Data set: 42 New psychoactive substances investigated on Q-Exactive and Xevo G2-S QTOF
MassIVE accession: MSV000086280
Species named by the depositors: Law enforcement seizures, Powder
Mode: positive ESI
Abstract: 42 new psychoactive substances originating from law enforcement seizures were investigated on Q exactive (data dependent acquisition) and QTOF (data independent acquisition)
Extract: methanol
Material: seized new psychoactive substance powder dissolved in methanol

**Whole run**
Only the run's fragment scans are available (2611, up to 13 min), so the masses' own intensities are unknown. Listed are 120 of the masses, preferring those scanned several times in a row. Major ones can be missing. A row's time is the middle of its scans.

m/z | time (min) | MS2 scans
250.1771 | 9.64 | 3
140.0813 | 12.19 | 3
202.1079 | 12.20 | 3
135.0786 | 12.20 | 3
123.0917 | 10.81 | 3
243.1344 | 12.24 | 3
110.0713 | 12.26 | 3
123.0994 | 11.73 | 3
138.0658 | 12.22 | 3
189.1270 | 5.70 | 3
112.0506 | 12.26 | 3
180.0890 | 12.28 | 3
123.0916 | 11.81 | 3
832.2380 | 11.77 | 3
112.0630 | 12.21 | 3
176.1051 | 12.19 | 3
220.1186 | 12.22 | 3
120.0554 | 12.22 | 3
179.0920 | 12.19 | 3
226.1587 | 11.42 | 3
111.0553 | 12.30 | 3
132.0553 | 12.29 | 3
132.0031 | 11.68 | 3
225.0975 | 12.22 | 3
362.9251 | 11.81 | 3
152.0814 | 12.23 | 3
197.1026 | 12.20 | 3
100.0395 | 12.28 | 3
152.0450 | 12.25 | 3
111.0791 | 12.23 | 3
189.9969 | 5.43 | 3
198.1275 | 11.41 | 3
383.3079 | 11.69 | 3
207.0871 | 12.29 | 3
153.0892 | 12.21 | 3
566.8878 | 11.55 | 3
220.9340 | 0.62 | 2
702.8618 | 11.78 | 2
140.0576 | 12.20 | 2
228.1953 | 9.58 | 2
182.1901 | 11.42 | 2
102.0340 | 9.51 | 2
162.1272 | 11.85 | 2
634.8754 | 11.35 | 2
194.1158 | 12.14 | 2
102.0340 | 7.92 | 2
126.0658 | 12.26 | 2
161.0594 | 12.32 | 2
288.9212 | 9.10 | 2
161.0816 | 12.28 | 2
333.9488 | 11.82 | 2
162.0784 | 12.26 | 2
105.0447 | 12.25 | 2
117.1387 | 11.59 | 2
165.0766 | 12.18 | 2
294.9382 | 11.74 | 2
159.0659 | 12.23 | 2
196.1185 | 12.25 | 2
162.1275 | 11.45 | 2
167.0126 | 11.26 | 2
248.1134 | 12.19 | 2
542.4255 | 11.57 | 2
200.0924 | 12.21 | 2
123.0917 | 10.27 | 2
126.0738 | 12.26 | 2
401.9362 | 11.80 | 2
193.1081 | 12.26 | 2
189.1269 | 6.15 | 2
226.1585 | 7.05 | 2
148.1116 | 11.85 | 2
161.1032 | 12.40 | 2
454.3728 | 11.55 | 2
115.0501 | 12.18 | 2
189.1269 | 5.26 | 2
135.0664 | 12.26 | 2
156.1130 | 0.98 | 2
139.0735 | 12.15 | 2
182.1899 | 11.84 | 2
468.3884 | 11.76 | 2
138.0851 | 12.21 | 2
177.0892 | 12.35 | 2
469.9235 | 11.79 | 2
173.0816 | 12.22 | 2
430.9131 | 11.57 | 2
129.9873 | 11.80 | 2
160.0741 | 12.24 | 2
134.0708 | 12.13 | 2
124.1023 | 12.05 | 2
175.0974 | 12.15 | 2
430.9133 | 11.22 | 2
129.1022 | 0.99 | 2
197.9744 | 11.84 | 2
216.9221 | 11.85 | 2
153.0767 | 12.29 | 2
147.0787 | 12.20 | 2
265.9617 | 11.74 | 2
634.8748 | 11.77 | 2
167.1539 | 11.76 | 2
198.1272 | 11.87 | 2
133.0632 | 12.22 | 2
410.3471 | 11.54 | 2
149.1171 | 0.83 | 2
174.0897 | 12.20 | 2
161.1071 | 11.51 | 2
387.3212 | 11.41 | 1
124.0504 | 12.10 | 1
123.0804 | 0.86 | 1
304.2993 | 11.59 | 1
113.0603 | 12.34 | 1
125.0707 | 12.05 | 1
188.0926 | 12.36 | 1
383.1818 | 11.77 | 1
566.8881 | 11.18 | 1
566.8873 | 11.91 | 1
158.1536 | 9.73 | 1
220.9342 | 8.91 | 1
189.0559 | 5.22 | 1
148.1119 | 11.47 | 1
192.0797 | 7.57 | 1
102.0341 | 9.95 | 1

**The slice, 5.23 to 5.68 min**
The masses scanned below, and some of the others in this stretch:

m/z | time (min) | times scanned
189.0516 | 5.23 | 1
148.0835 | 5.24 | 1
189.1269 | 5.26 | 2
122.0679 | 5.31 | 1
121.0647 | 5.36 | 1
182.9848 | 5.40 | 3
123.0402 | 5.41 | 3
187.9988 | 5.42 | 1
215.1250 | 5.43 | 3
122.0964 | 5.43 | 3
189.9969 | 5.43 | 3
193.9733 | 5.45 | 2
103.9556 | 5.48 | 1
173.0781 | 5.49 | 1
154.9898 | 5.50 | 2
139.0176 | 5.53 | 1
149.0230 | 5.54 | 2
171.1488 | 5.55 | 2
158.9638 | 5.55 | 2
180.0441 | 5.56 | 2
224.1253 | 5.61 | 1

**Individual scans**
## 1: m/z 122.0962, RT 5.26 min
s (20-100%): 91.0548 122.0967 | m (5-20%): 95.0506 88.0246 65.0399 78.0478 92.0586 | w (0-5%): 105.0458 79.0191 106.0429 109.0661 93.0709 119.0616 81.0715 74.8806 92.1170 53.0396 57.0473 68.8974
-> The ion is C8H12N+. (p = 0.92). Likely class: Benzene and substituted derivatives.
Assigned peaks:
- m/z 122.0967 C8H12N+ precursor
- m/z 91.0548 C7H7+ (CH5N lost)
- m/z 65.0399 C5H5+ (C3H7N lost)

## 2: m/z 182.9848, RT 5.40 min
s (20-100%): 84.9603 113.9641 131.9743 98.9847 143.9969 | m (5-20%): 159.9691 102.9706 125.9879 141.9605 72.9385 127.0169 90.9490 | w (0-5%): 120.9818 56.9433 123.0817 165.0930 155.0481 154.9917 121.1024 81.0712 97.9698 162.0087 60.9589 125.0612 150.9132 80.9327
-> Likely inorganic or metal-containing ion. A better scan would help confirm this. (p = 0.78)

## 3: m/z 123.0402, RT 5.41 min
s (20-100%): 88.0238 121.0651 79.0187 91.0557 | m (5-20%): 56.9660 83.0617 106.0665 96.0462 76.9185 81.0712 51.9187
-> No confident formula. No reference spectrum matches.

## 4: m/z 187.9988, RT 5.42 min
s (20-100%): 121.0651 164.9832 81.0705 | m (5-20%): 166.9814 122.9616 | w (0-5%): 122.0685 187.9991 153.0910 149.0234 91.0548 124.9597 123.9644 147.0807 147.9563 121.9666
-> Likely inorganic or metal-containing ion. A better scan would help confirm this. (p = 0.78)

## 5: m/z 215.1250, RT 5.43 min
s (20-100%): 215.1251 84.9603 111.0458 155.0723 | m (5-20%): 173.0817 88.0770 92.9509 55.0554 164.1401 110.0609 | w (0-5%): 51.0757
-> No confident formula. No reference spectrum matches.

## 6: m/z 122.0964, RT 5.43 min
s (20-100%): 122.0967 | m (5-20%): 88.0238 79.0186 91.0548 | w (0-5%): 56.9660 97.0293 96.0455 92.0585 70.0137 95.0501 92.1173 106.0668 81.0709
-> The ion is C8H12N+. A better scan would help confirm this.

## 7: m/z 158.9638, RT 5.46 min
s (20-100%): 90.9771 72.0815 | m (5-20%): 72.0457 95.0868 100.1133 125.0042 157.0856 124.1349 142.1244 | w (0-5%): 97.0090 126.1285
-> No confident formula. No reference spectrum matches.

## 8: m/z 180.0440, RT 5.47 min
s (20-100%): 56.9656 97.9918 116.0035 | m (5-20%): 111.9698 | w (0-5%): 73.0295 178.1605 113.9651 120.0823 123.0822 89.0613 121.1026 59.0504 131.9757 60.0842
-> Probably not a sample metabolite as such: calcium adduct ion, CaC6H10N3O+. (p = 0.62)

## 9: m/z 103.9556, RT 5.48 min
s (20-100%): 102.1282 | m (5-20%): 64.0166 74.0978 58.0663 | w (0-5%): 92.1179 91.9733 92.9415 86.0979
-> No confident formula. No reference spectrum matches.

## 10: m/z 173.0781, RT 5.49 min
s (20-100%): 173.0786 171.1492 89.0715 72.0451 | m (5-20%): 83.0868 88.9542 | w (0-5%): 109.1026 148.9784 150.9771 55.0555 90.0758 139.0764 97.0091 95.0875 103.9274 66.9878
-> Ion formula probably C6H14NaO4+. This ion alone may not settle the call. Some main peaks are unassigned, so the spectrum may be mixed.

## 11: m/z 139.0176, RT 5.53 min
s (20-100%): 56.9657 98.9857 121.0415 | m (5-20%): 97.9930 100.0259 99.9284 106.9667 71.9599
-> Probably not a sample metabolite as such: calcium adduct ion, CaC4H7N2O+. A better scan would help confirm this. (p = 0.90)

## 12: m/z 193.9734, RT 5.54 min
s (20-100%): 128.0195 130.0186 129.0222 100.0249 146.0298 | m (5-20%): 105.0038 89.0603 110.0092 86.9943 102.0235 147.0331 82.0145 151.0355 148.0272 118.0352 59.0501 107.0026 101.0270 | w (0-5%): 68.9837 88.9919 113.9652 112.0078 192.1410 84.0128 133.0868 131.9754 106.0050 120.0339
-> No confident formula. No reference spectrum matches.

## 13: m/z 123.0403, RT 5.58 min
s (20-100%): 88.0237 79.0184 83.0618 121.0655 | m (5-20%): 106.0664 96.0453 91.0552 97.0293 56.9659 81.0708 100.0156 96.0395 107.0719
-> No confident formula. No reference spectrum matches.

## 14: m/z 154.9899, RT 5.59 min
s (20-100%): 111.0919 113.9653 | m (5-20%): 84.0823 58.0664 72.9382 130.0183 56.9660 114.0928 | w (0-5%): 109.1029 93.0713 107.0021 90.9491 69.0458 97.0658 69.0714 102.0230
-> No confident formula. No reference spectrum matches.

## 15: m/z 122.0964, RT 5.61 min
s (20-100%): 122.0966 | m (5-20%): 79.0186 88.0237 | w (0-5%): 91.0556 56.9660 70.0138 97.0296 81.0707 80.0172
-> The ion is C8H12N+. A better scan would help confirm this.

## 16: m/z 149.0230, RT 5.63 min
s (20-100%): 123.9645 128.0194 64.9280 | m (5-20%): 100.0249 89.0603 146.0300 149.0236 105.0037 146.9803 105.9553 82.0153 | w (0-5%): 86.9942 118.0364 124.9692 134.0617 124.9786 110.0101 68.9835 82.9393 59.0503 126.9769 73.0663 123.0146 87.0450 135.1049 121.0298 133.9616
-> Ion formula probably C8H5O3+. This spectrum alone may not be enough to confirm it. Some main peaks are unassigned, so the spectrum may be mixed.

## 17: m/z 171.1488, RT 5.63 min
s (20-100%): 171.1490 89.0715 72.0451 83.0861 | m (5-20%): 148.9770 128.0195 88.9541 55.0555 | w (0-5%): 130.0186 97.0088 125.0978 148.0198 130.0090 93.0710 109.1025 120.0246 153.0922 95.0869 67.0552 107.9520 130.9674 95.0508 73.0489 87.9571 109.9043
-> Ion C9H19N2O+, likely [M+H]+ of C9H18N2O; structure open. (p = 0.88).
Ranked candidates for C9H18N2O [M+H]+:
- 3-Cyclohexyl-1,1-dimethylurea, CN(C)C(=O)NC1CCCCC1: 0.27
- other: 0.73
Assigned peaks:
- m/z 171.1490 C9H19N2O+ precursor
- m/z 125.0978 C8H13O+ (CH6N2 lost)
- m/z 89.0715 C3H9N2O+ (C6H10 lost)
- m/z 83.0861 C6H11+ (C3H8N2O lost)
- m/z 72.0451 C3H6NO+ (C6H13N lost)
- m/z 55.0555 C4H7+

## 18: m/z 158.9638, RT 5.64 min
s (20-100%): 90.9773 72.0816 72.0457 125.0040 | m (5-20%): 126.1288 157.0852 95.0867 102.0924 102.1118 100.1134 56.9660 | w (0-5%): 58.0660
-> No confident formula. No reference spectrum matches.

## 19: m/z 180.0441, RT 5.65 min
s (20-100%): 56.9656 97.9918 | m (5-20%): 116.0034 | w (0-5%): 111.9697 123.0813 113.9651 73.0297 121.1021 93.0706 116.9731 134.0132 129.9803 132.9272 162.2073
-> Probably not a sample metabolite as such: calcium adduct ion, CaC6H10N3O+. (p = 0.62)

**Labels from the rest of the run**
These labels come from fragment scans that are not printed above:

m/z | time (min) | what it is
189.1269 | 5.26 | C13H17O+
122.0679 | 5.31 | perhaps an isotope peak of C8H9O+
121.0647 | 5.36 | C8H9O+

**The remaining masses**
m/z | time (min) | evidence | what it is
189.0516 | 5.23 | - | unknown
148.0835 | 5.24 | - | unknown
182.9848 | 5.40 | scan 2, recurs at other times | probably an inorganic or metal-containing ion (perhaps background, or a peak's tail)
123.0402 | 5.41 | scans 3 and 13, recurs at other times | unknown (perhaps background, or a peak's tail)
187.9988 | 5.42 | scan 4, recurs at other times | probably an inorganic or metal-containing ion (perhaps background, or a peak's tail)
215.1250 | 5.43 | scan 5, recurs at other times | unknown (perhaps background, or a peak's tail)
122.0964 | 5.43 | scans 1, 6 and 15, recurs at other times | C8H12N+ (perhaps background, or a peak's tail)
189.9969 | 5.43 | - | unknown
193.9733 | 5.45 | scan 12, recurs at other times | unknown (perhaps background, or a peak's tail)
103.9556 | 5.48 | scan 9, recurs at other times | unknown (perhaps background, or a peak's tail)
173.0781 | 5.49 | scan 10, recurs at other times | tentatively C6H14NaO4+ (the spectrum may be mixed) (perhaps background, or a peak's tail)
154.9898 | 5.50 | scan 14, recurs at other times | unknown (perhaps background, or a peak's tail)
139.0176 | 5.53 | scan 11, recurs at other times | probably a calcium adduct ion (perhaps background, or a peak's tail)
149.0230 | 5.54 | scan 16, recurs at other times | tentatively C8H5O3+ (the spectrum may be mixed) (perhaps background, or a peak's tail)
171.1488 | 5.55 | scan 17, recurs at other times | probably C9H18N2O [M+H]+ (perhaps background, or a peak's tail)
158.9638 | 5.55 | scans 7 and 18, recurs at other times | unknown (perhaps background, or a peak's tail)
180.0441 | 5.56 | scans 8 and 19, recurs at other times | probably a calcium adduct ion (perhaps background, or a peak's tail)
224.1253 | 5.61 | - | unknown